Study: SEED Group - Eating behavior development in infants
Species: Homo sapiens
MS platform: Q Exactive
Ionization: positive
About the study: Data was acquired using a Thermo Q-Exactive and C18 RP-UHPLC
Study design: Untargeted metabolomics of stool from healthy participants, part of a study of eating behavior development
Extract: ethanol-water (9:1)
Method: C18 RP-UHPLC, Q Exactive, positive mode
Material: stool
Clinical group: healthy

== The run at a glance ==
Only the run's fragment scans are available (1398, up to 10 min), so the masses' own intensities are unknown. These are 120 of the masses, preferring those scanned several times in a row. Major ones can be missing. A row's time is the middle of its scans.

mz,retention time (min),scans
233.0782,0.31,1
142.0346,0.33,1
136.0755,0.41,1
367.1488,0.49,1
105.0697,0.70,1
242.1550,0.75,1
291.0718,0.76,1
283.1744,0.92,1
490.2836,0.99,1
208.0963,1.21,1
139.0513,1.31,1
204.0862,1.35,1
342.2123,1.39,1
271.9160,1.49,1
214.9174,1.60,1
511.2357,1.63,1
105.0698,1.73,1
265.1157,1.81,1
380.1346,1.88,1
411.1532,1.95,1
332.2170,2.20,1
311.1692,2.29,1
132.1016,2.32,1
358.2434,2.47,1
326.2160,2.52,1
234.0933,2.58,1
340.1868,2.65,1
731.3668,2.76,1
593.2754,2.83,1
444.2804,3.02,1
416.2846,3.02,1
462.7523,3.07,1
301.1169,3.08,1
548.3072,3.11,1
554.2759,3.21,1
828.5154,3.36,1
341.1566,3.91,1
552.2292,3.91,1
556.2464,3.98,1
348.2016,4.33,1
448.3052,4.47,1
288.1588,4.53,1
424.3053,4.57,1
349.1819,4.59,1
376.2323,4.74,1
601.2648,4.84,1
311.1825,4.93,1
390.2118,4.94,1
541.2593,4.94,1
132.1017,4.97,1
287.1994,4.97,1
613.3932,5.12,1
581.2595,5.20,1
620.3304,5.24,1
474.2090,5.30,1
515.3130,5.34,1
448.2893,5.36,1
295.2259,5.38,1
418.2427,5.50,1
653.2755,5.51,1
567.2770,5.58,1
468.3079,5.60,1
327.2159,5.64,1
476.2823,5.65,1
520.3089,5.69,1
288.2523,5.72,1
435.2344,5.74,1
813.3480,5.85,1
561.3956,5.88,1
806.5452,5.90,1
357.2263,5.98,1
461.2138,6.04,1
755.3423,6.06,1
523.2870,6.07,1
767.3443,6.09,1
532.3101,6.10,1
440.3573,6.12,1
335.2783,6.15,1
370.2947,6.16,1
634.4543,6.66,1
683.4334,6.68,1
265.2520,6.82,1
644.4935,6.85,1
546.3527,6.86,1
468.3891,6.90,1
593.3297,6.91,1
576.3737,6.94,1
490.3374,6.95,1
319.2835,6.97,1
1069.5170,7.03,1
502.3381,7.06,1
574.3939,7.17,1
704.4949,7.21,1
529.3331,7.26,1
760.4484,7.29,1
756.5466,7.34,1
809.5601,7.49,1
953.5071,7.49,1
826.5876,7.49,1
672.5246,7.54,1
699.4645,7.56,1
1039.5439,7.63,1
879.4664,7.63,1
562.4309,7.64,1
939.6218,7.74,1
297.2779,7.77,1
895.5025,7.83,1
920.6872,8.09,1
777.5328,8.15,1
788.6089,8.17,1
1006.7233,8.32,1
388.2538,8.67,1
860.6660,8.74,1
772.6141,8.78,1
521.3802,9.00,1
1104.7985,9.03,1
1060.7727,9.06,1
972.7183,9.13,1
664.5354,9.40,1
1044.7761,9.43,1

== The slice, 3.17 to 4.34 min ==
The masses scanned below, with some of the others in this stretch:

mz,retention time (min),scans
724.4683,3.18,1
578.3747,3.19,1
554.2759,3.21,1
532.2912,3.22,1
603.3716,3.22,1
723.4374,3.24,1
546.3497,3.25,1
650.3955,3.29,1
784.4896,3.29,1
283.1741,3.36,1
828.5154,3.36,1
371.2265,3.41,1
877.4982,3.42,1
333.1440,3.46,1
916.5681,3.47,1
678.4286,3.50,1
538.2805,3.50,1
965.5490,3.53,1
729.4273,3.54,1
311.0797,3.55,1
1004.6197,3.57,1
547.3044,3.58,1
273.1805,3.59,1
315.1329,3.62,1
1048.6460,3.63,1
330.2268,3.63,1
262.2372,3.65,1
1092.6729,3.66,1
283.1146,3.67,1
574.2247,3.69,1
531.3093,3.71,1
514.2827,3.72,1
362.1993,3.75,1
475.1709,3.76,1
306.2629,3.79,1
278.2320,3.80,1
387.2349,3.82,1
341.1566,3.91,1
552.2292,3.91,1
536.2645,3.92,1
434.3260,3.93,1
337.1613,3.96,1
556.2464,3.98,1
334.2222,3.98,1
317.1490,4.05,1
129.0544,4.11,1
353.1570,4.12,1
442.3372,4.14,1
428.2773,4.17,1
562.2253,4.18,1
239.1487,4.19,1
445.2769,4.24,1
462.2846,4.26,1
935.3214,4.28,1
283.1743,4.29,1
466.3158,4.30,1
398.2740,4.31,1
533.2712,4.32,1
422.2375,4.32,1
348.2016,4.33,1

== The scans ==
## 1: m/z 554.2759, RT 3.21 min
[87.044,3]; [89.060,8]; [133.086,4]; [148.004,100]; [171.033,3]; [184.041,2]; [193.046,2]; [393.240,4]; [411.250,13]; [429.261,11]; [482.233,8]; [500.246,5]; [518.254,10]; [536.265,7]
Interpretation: Ion C26H45NNaO8S+, likely [M+Na]+ of C26H45NO8S; structure open. Estimated probability 0.94. Likely class: Steroids and steroid derivatives.
Peak formulas, by exact mass:
- m/z 89.060 C4H9O2+
- m/z 148.004 C2H7NNaO3S+
- m/z 429.261 C24H38NaO5+ loss of C2H7NO3S
- m/z 536.265 C26H43NNaO7S+ loss of H2O
Ranked candidates for C26H45NO8S [M+Na]+:
- CC(CCC(=O)NCCS(=O)(=O)O)C1CCC2C3C(O)C(O)C4CC(O)CCC4(C)C3CC(O)C12C (in silico) 8%
- CC(CCC(=O)NCCS(=O)(=O)O)C1CCC2C3C(O)CC4C(O)C(O)CCC4(C)C3CC(O)C12C 4%
- not listed 88%

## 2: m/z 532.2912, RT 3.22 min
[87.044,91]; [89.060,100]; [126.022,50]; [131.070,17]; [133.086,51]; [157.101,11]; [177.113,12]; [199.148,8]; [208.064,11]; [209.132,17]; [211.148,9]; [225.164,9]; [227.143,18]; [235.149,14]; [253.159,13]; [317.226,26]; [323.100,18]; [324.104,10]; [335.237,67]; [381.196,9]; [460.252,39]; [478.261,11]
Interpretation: Ion C26H46NO8S+, likely [M+H]+ of C26H45NO8S; structure open. Estimated probability 0.91. Likely class: Steroids and steroid derivatives.
Peak formulas, by exact mass:
- m/z 87.044 C4H7O2+
- m/z 89.060 C4H9O2+
- m/z 126.022 C2H8NO3S+
- m/z 131.070 C6H11O3+
- m/z 157.101 C12H13+
- m/z 177.113 C8H17O4+
- m/z 199.148 C15H19+
- m/z 208.064 C7H14NO4S+
- m/z 209.132 C16H17+
- m/z 211.148 C16H19+
- m/z 225.164 C17H21+
- m/z 227.143 C16H19O+
- m/z 235.149 C18H19+
- m/z 253.159 C18H21O+
- m/z 317.226 C24H29+
- m/z 335.237 C24H31O+
- m/z 460.252 C26H38NO4S+
- m/z 478.261 C26H40NO5S+ loss of 3 H2O

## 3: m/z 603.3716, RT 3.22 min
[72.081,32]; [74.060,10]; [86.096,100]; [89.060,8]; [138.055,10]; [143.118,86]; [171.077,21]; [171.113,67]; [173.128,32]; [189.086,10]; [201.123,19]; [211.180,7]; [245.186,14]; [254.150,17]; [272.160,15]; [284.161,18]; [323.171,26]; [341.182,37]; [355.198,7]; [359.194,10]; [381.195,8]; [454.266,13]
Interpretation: Ion C27H51N6O9+, likely [M+H]+ of C27H50N6O9; structure open. Estimated probability 0.93. Likely class: Carboxylic acids and derivatives.
Peak formulas, by exact mass:
- m/z 72.081 C4H10N+
- m/z 74.060 C3H8NO+
- m/z 86.096 C5H12N+
- m/z 89.060 C4H9O2+
- m/z 138.055 C7H8NO2+
- m/z 143.118 C7H15N2O+
- m/z 171.077 C7H11N2O3+
- m/z 171.113 C8H15N2O2+
- m/z 173.128 C8H17N2O2+
- m/z 189.086 C7H13N2O4+
- m/z 201.123 C9H17N2O3+
- m/z 211.180 C12H23N2O+
- m/z 245.186 C12H25N2O3+
- m/z 254.150 C12H20N3O3+
- m/z 272.160 C12H22N3O4+
- m/z 284.161 C13H22N3O4+
- m/z 341.182 C15H25N4O5+
- m/z 355.198 C16H27N4O5+
- m/z 359.194 C17H29NO7+•
- m/z 454.266 C21H36N5O6+ loss of C6H15NO3

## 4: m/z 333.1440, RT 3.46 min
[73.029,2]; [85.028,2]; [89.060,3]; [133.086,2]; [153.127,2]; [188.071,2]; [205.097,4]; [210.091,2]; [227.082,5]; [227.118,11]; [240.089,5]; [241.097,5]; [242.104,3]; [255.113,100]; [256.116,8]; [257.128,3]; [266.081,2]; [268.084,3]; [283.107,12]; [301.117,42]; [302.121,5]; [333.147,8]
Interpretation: Ion C17H21N2O5+, likely [M+H]+ of C17H20N2O5; structure open. Estimated probability 0.92.
Peak formulas, by exact mass:
- m/z 227.082 C13H11N2O2+ loss of C4H10O3
- m/z 227.118 C14H15N2O+ loss of C3H6O4
- m/z 241.097 C14H13N2O2+ loss of C3H8O3
- m/z 255.113 C15H15N2O2+ loss of C2H6O3
- m/z 283.107 C16H15N2O3+
- m/z 301.117 C16H17N2O4+ loss of CH4O
- m/z 333.147 precursor

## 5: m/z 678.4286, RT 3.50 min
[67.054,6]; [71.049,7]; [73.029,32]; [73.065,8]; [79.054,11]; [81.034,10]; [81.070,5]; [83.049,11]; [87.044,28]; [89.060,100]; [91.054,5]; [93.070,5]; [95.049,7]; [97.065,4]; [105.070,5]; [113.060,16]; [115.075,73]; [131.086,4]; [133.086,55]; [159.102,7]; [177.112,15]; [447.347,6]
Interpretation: Ion C30H64NO15+, likely [M+NH4]+ of C30H60O15; structure open. Estimated probability 0.93.
Peak formulas, by exact mass:
- m/z 67.054 C5H7+
- m/z 71.049 C4H7O+
- m/z 73.029 C3H5O2+
- m/z 73.065 C4H9O+
- m/z 79.054 C6H7+
- m/z 81.034 C5H5O+
- m/z 81.070 C6H9+
- m/z 83.049 C5H7O+
- m/z 87.044 C4H7O2+
- m/z 89.060 C4H9O2+
- m/z 91.054 C7H7+
- m/z 93.070 C7H9+
- m/z 95.049 C6H7O+
- m/z 97.065 C6H9O+
- m/z 105.070 C8H9+
- m/z 113.060 C6H9O2+
- m/z 115.075 C6H11O2+
- m/z 131.086 C10H11+
- m/z 159.102 C8H15O3+
- m/z 177.112 C8H17O4+
Ranked candidates for C30H60O15 [M+NH4]+:
- CCCC(=O)OCCOCCOCCOCCOCCOCCOCCOCCOCCOCCOCCOCCOCCO (in silico) 14%
- C=COCCOCCOCCOCCOCCOCCOCCOCCOCCOCCOCCOCCOCCOCCO 11%
- CC(C)C(=O)OCCOCCOCCOCCOCCOCCOCCOCCOCCOCCOCCOCCOCCO (in silico) 4%
- not listed 71%

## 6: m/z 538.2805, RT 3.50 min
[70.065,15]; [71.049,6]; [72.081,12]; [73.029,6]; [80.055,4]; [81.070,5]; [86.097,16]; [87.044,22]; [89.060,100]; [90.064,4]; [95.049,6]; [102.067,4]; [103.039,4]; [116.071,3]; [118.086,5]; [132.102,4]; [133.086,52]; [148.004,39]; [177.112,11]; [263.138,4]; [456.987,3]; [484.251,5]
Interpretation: Ion C26H45NNaO7S+, likely [M+Na]+ of C26H45NO7S; structure open. Estimated probability 0.94. Likely class: Steroids and steroid derivatives.
Peak formulas, by exact mass:
- m/z 70.065 C4H8N+
- m/z 71.049 C4H7O+
- m/z 72.081 C4H10N+
- m/z 73.029 C3H5O2+
- m/z 81.070 C6H9+
- m/z 86.097 C5H12N+
- m/z 87.044 C4H7O2+
- m/z 95.049 C6H7O+
- m/z 103.039 C4H7O3+
- m/z 118.086 C5H12NO2+
- m/z 132.102 C6H14NO2+

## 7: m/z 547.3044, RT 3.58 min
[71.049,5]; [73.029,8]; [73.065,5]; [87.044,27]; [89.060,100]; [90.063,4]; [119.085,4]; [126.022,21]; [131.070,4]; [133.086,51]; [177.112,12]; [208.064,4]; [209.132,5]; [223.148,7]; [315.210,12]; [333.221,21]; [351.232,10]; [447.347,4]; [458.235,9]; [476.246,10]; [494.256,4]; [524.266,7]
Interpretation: Ion C26H47N2O8S+, likely [M+NH4]+ of C26H43NO8S; structure open. A better scan would help confirm this. Estimated probability 0.76.
Peak formulas, by exact mass:
- m/z 71.049 C4H7O+
- m/z 73.029 C3H5O2+
- m/z 73.065 C4H9O+
- m/z 87.044 C4H7O2+
- m/z 89.060 C4H9O2+
- m/z 126.022 C2H8NO3S+
- m/z 131.070 C6H11O3+
- m/z 177.112 C8H17O4+
- m/z 208.064 C7H14NO4S+
- m/z 315.210 C16H31N2O2S+
- m/z 458.235 C26H36NO4S+
- m/z 476.246 C26H38NO5S+
- m/z 494.256 C26H40NO6S+ loss of 2 H2O + NH3
Ranked candidates for C26H43NO8S [M+NH4]+:
- CC(C=CC(=O)NCCS(=O)(=O)O)C1CCC2C3C(O)C(O)C4CC(O)CCC4(C)C3CC(O)C12C 16%
- not listed 84%

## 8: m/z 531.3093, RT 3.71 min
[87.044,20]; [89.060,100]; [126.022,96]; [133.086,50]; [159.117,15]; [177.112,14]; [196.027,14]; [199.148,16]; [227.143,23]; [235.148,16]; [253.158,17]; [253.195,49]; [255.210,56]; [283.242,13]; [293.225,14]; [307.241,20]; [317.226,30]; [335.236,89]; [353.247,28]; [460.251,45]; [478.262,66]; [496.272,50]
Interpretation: Ion C26H47N2O7S+, likely [M+NH4]+ of C26H43NO7S; structure open. Estimated probability 0.96. Likely class: Steroids and steroid derivatives.
Peak formulas, by exact mass:
- m/z 87.044 C4H7O2+
- m/z 126.022 C2H8NO3S+
- m/z 159.117 C12H15+
- m/z 196.027 C5H10NO5S+
- m/z 199.148 C15H19+
- m/z 227.143 C16H19O+
- m/z 253.195 C19H25+
- m/z 255.210 C19H27+
- m/z 283.242 C21H31+
- m/z 293.225 C14H33N2O2S+
- m/z 460.251 C26H38NO4S+
- m/z 478.262 C26H40NO5S+ loss of 2 H2O + NH3
- m/z 496.272 C26H42NO6S+ loss of H2O + NH3
Ranked candidates for C26H43NO7S [M+NH4]+:
- 7-oxo-taurodeoxycholate, CC(CCC(=O)NCCS(=O)(=O)O)C1CCC2C3C(=O)CC4CC(O)CCC4(C)C3CC(O)C12C 45%
- not listed 55%

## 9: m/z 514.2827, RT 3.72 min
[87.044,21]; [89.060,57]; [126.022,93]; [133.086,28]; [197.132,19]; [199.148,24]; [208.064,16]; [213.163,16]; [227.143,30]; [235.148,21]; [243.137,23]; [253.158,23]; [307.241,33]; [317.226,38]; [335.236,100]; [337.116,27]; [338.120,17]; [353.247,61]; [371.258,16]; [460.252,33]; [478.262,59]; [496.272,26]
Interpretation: Elutes with scan 8, and together they fit one molecule, C26H43NO7S, as [M+NH4]+ there and [M+H]+ here. [M+H]+ of C26H43NO7S; best candidate, uncertain: 7-oxo-taurodeoxycholate, CC(CCC(=O)NCCS(=O)(=O)O)C1CCC2C3C(=O)CC4CC(O)CCC4(C)C3CC(O)C12C. Estimated probability 0.51. Likely class: Steroids and steroid derivatives.
Peak formulas, by exact mass:
- m/z 87.044 C4H7O2+
- m/z 126.022 C2H8NO3S+
- m/z 197.132 C15H17+
- m/z 199.148 C15H19+
- m/z 208.064 C7H14NO4S+
- m/z 213.163 C16H21+
- m/z 227.143 C16H19O+
- m/z 235.148 C18H19+
- m/z 243.137 C16H19O2+
- m/z 253.158 C18H21O+
- m/z 307.241 C23H31+
- m/z 317.226 C24H29+
- m/z 335.236 C24H31O+
- m/z 353.247 C24H33O2+
- m/z 371.258 C24H35O3+
- m/z 460.252 C26H38NO4S+ loss of 3 H2O
- m/z 478.262 C26H40NO5S+ loss of 2 H2O
- m/z 496.272 C26H42NO6S+ loss of H2O
Ranked candidates for C26H43NO7S [M+H]+:
- 7-oxo-taurodeoxycholate, CC(CCC(=O)NCCS(=O)(=O)O)C1CCC2C3C(=O)CC4CC(O)CCC4(C)C3CC(O)C12C 51%
- not listed 49%

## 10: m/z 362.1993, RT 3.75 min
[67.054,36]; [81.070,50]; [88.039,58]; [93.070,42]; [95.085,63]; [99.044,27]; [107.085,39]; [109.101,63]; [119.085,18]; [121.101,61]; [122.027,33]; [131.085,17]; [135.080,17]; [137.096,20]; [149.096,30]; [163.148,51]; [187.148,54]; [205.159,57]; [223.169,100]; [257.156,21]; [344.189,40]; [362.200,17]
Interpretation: Ion C17H32NO5S+, likely [M+H]+ of C17H31NO5S; structure open. Estimated probability 0.75.
Peak formulas, by exact mass:
- m/z 67.054 C5H7+
- m/z 81.070 C6H9+
- m/z 88.039 C3H6NO2+
- m/z 93.070 C7H9+
- m/z 95.085 C7H11+
- m/z 99.044 C5H7O2+
- m/z 107.085 C8H11+
- m/z 109.101 C8H13+
- m/z 119.085 C9H11+
- m/z 121.101 C9H13+
- m/z 122.027 C3H8NO2S+
- m/z 131.085 C10H11+
- m/z 135.080 C9H11O+
- m/z 137.096 C9H13O+
- m/z 149.096 C10H13O+
- m/z 163.148 C12H19+ loss of C5H13NO5S
- m/z 187.148 C14H19+
- m/z 205.159 C14H21O+
- m/z 223.169 C14H23O2+ loss of C3H9NO3S
- m/z 257.156 C14H25O2S+ loss of C3H7NO3
- m/z 344.189 C17H30NO4S+ loss of H2O
- m/z 362.200 precursor

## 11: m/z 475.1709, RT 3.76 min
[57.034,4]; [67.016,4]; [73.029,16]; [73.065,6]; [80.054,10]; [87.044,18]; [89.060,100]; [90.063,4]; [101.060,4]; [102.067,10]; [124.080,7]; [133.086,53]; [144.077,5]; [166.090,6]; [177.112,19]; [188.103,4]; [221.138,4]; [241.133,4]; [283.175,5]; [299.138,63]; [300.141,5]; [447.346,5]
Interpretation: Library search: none. No formula scored well. Mass differences fit C6H8O6 to 299.138. Fragments with one fitting formula: 89.060 C4H9O2+, 87.044 C4H7O2+, 73.065 C4H9O+, 73.029 C3H5O2+.

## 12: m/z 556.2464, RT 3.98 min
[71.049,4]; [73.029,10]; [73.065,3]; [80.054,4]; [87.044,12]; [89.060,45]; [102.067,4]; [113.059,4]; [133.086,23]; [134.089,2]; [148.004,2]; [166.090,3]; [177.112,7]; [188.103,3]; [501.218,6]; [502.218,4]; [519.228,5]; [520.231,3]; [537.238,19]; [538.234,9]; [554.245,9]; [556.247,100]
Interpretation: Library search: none. No formula scored well. Fragments with one fitting formula: 113.059 C6H9O2+, 89.060 C4H9O2+, 87.044 C4H7O2+, 73.065 C4H9O+, 73.029 C3H5O2+, 71.049 C4H7O+.

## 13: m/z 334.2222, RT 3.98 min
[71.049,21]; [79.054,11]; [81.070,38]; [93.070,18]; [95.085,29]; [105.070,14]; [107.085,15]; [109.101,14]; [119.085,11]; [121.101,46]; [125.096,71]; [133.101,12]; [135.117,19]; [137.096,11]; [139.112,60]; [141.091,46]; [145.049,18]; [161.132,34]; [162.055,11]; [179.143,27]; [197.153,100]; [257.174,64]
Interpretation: Ion C16H32NO6+, likely [M+NH4]+ of C16H28O6; structure open. Estimated probability 0.99.
Peak formulas, by exact mass:
- m/z 71.049 C4H7O+
- m/z 79.054 C6H7+
- m/z 81.070 C6H9+
- m/z 93.070 C7H9+
- m/z 95.085 C7H11+
- m/z 105.070 C8H9+
- m/z 107.085 C8H11+
- m/z 109.101 C8H13+
- m/z 119.085 C9H11+
- m/z 121.101 C9H13+
- m/z 125.096 C8H13O+
- m/z 135.117 C10H15+
- m/z 137.096 C9H13O+
- m/z 139.112 C9H15O+ loss of C7H17NO5
- m/z 141.091 C8H13O2+ loss of C8H19NO4
- m/z 145.049 C6H9O4+ loss of C10H23NO2
- m/z 161.132 C12H17+
- m/z 162.055 C9H8NO2+
- m/z 179.143 C12H19O+
- m/z 197.153 C12H21O2+ loss of C4H11NO4
- m/z 257.174 C14H25O4+ loss of C2H7NO2

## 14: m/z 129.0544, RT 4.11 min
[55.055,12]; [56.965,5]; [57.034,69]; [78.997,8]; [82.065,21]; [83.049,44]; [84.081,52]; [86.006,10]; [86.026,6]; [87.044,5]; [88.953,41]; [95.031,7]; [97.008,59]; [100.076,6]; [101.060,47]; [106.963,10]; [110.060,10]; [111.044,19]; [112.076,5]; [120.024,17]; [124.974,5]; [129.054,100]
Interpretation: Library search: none. No formula scored well. Mass differences fit H2O to 111.044, CO to 101.060, CH2O2 to 83.049, C2H2O3 to 55.055. Fragments with one fitting formula: 111.044 C6H7O2+, 101.060 C5H9O2+, 87.044 C4H7O2+, 83.049 C5H7O+, 57.034 C3H5O+, 55.055 C4H7+.

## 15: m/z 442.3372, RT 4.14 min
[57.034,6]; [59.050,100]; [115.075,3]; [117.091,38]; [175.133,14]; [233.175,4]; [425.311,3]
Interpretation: [M+NH4]+ of C21H44O8, probably PPG (7), CC(O)COC(C)COC(C)COC(C)COC(C)COC(C)COC(C)CO. Estimated probability 0.86.
Peak formulas, by exact mass:
- m/z 57.034 C3H5O+
- m/z 59.050 C3H7O+
- m/z 117.091 C6H13O2+
- m/z 175.133 C9H19O3+
Ranked candidates for C21H44O8 [M+NH4]+:
- PPG (7), CC(O)COC(C)COC(C)COC(C)COC(C)COC(C)COC(C)CO 86%
- CC(O)COCC(C)OCC(C)OCC(C)OCC(C)OCC(C)OCC(C)O 3%
- not listed 11%

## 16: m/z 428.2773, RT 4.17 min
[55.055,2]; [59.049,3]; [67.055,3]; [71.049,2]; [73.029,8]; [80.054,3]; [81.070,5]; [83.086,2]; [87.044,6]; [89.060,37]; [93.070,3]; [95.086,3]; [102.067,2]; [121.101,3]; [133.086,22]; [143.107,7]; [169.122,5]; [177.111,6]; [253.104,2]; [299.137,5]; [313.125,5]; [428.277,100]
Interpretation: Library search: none. Candidate ion formulas, none certain: C19H43NO7P+, score 0.32. Fragments with one fitting formula: 169.122 C10H17O2+, 143.107 C8H15O2+, 121.101 C9H13+, 95.086 C7H11+, 93.070 C7H9+, 89.060 C4H9O2+, 87.044 C4H7O2+, 81.070 C6H9+, 73.029 C3H5O2+, 67.055 C5H7+, 59.049 C3H7O+.

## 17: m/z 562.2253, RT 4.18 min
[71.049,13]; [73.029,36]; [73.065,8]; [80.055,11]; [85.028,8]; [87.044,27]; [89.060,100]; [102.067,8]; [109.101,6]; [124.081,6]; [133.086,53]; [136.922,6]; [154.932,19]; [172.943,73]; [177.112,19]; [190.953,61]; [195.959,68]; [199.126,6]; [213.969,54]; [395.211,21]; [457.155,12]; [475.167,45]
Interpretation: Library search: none. No formula scored well. Fragments with one fitting formula: 109.101 C8H13+, 89.060 C4H9O2+, 87.044 C4H7O2+, 85.028 C4H5O2+, 73.065 C4H9O+, 73.029 C3H5O2+, 71.049 C4H7O+.

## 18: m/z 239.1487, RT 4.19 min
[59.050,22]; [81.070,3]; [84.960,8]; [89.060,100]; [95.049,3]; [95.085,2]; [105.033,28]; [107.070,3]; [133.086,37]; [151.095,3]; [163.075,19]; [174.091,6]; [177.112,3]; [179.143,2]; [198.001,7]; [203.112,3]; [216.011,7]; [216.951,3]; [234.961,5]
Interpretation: Likely pentaethylene glycol, OCCOCCOCCOCCOCCO or a close isomer (C10H22O6, [M+H]+). Estimated probability 0.71. Likely class: Organooxygen compounds.
Peak formulas, by exact mass:
- m/z 59.050 C3H7O+ loss of C7H16O5
- m/z 89.060 C4H9O2+ loss of C6H14O4
- m/z 105.033 C7H5O+
Ranked candidates for C10H22O6 [M+H]+:
- pentaethylene glycol, OCCOCCOCCOCCOCCO 34%
- not listed 66%

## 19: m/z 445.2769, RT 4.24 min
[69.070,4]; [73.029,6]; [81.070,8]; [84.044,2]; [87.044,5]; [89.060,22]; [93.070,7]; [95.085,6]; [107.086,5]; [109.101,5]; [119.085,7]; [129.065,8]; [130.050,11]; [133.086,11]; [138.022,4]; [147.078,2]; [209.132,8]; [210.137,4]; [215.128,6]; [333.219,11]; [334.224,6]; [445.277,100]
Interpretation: Ion C21H42NaO8+, likely [M+Na]+ of C21H42O8; structure open. Estimated probability 0.92. Likely class: Organooxygen compounds. This ion alone may not settle the call.
Peak formulas, by exact mass:
- m/z 69.070 C5H9+
- m/z 73.029 C3H5O2+
- m/z 81.070 C6H9+
- m/z 87.044 C4H7O2+
- m/z 89.060 C4H9O2+
- m/z 93.070 C7H9+
- m/z 95.085 C7H11+
- m/z 107.086 C8H11+
- m/z 109.101 C8H13+
- m/z 119.085 C9H11+
- m/z 209.132 C16H17+
- m/z 215.128 C11H19O4+
- m/z 445.277 precursor

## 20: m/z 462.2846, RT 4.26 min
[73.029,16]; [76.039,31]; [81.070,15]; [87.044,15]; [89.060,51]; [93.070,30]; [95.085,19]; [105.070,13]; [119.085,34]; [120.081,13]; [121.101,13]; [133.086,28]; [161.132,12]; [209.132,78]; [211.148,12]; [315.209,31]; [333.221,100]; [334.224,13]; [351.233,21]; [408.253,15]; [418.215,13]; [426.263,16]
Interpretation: Ion C26H40NO6+, likely [M+H]+ of C26H39NO6; structure open. Estimated probability 0.82. Likely class: Steroids and steroid derivatives.
Peak formulas, by exact mass:
- m/z 73.029 C3H5O2+
- m/z 76.039 C2H6NO2+
- m/z 81.070 C6H9+
- m/z 87.044 C4H7O2+
- m/z 93.070 C7H9+
- m/z 95.085 C7H11+
- m/z 105.070 C8H9+
- m/z 119.085 C9H11+
- m/z 120.081 C8H10N+
- m/z 121.101 C9H13+
- m/z 161.132 C12H17+
- m/z 209.132 C16H17+
- m/z 211.148 C16H19+
- m/z 315.209 C24H27+
- m/z 333.221 C24H29O+
- m/z 408.253 C26H34NO3+ loss of 3 H2O
- m/z 426.263 C26H36NO4+ loss of 2 H2O

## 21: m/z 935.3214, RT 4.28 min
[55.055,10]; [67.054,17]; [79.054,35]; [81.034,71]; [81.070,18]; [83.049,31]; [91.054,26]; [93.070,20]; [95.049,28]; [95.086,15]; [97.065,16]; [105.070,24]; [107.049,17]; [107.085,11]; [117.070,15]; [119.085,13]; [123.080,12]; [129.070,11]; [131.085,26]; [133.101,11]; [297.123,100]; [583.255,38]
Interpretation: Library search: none. No formula scored well. Fragments with one fitting formula: 131.085 C10H11+, 129.070 C10H9+, 123.080 C8H11O+, 119.085 C9H11+, 117.070 C9H9+, 107.085 C8H11+, 107.049 C7H7O+, 105.070 C8H9+, 97.065 C6H9O+, 95.086 C7H11+, 95.049 C6H7O+, 93.070 C7H9+, 91.054 C7H7+, 83.049 C5H7O+, 81.070 C6H9+, 81.034 C5H5O+, 79.054 C6H7+, 67.054 C5H7+, 55.055 C4H7+.

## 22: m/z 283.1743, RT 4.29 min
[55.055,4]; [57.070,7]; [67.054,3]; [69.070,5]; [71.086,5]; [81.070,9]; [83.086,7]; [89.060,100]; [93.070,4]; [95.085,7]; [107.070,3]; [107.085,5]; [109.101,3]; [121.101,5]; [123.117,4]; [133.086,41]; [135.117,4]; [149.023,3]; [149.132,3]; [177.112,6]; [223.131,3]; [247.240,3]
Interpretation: Likely Hexaethylene glycol, OCCOCCOCCOCCOCCOCCO or a close isomer (C12H26O7, [M+H]+). Estimated probability 0.83. Likely class: Organooxygen compounds.
Peak formulas, by exact mass:
- m/z 57.070 C4H9+
- m/z 69.070 C5H9+
- m/z 71.086 C5H11+
- m/z 81.070 C6H9+
- m/z 83.086 C6H11+
- m/z 89.060 C4H9O2+ loss of C8H18O5
- m/z 95.085 C7H11+
- m/z 107.085 C8H11+
- m/z 121.101 C9H13+
- m/z 123.117 C9H15+
- m/z 177.112 C8H17O4+ loss of C4H10O3
Ranked candidates for C12H26O7 [M+H]+:
- Hexaethylene glycol, OCCOCCOCCOCCOCCOCCO 46%
- not listed 54%

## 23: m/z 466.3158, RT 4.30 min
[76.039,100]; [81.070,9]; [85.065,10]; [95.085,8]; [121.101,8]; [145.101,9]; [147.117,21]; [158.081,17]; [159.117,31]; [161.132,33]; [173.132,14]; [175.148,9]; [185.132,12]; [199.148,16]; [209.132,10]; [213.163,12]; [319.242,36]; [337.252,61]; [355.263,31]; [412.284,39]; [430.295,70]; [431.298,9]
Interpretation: [M+H]+ of C26H43NO6; best candidate, uncertain: glycohyocholic acid, CC(CCC(=O)NCC(=O)O)C1CCC2C3C(O)C(O)C4CC(O)CCC4(C)C3CCC12C. Estimated probability 0.69. Likely class: Steroids and steroid derivatives.
Peak formulas, by exact mass:
- m/z 76.039 C2H6NO2+
- m/z 81.070 C6H9+
- m/z 85.065 C5H9O+
- m/z 95.085 C7H11+
- m/z 121.101 C9H13+
- m/z 145.101 C11H13+
- m/z 147.117 C11H15+
- m/z 158.081 C7H12NO3+
- m/z 159.117 C12H15+
- m/z 161.132 C12H17+
- m/z 173.132 C13H17+
- m/z 175.148 C13H19+
- m/z 185.132 C14H17+
- m/z 199.148 C15H19+
- m/z 209.132 C16H17+
- m/z 213.163 C16H21+
- m/z 319.242 C24H31+
- m/z 337.252 C24H33O+
- m/z 355.263 C24H35O2+
- m/z 412.284 C26H38NO3+ loss of 3 H2O
- m/z 430.295 C26H40NO4+ loss of 2 H2O
Ranked candidates for C26H43NO6 [M+H]+:
- glycohyocholic acid, CC(CCC(=O)NCC(=O)O)C1CCC2C3C(O)C(O)C4CC(O)CCC4(C)C3CCC12C 69%
- not listed 31%

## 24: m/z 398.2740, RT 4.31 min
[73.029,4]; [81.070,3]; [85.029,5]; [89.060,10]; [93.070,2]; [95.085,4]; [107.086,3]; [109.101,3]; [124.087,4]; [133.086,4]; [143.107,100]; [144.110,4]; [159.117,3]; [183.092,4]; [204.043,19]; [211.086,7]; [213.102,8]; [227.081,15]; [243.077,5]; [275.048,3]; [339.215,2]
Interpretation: Composition C18H40NO8+; not identified further. Estimated probability 0.91.
Peak formulas, by exact mass:
- m/z 85.029 C4H5O2+
- m/z 89.060 C4H9O2+
- m/z 95.085 C7H11+
- m/z 143.107 C8H15O2+

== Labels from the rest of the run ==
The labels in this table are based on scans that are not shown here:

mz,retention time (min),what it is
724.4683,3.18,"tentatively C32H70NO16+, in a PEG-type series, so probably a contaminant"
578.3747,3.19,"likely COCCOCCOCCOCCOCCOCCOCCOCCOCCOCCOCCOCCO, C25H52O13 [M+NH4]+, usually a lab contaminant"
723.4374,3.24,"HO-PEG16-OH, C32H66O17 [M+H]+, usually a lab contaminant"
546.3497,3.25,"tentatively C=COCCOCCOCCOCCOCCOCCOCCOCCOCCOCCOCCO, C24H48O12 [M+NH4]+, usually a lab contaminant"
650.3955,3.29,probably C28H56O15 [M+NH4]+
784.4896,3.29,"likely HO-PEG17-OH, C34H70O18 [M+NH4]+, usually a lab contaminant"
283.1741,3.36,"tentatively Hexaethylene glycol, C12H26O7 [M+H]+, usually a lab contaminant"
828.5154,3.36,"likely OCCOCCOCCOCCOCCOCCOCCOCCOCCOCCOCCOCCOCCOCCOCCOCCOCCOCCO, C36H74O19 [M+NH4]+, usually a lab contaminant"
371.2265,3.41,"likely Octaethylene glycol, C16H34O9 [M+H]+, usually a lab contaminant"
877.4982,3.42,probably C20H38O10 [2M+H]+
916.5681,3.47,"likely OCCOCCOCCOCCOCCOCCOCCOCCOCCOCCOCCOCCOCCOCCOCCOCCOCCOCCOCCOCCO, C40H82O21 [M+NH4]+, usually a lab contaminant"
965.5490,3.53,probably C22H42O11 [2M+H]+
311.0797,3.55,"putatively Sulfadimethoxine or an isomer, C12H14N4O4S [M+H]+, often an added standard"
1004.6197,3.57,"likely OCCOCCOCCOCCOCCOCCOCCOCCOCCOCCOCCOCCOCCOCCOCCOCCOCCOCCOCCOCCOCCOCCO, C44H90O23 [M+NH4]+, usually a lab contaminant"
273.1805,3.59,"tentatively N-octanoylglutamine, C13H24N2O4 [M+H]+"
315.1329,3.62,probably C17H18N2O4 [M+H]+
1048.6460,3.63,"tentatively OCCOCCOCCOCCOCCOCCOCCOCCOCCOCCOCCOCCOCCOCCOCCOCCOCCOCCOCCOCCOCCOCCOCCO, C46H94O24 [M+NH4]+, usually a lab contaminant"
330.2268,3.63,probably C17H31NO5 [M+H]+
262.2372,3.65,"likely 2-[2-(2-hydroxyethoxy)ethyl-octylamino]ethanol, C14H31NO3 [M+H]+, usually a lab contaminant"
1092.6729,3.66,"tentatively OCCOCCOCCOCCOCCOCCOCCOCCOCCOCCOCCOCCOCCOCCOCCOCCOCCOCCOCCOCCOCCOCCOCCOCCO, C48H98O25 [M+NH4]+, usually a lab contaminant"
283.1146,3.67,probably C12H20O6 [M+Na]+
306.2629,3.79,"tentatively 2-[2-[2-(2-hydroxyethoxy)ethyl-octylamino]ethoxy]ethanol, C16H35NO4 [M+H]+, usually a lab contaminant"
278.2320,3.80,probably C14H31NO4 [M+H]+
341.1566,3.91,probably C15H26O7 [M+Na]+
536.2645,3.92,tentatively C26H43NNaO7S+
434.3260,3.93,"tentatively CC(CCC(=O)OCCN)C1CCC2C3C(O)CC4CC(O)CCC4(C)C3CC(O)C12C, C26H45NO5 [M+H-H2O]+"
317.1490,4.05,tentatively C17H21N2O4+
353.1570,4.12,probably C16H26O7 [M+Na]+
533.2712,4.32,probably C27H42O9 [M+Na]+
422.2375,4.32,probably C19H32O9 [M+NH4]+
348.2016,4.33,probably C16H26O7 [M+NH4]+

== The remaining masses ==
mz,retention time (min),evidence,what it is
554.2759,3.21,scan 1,probably C26H45NO8S [M+Na]+
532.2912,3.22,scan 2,probably C26H45NO8S [M+H]+
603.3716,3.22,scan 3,probably C27H50N6O9 [M+H]+
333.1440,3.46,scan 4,probably C17H20N2O5 [M+H]+
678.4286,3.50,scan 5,probably C30H60O15 [M+NH4]+
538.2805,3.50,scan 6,probably C26H45NO7S [M+Na]+
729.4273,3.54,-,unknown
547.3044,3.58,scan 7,probably C26H43NO8S [M+NH4]+
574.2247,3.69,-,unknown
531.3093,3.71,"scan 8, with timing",probably [M+NH4]+ of the molecule that gives 514.2827 (tentatively 7-oxo-taurodeoxycholate)
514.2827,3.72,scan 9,"tentatively 7-oxo-taurodeoxycholate, C26H43NO7S [M+H]+"
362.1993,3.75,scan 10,probably C17H31NO5S [M+H]+
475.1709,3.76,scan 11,unknown
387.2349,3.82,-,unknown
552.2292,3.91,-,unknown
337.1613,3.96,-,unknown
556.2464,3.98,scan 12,unknown
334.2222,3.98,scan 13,probably C16H28O6 [M+NH4]+
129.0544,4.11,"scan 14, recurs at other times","unknown (perhaps background, or a peak's tail)"
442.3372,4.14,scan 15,"likely PPG (7), C21H44O8 [M+NH4]+, usually a lab contaminant"
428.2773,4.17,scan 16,unknown
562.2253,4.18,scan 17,unknown
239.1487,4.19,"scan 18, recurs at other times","likely pentaethylene glycol or an isomer, C10H22O6 [M+H]+, usually a lab contaminant (perhaps background, or a peak's tail)"
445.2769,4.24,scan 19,probably C21H42O8 [M+Na]+
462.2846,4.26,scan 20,probably C26H39NO6 [M+H]+
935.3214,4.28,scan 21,unknown
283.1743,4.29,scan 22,"likely Hexaethylene glycol or an isomer, C12H26O7 [M+H]+, usually a lab contaminant"
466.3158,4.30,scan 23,"tentatively glycohyocholic acid, C26H43NO6 [M+H]+"
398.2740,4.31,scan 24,C18H40NO8+

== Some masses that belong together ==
- At 3.72 min, 2 masses probably come from one molecule, tentatively 7-oxo-taurodeoxycholate (C26H43NO7S): 514.2827 [M+H]+ and 531.3093 [M+NH4]+.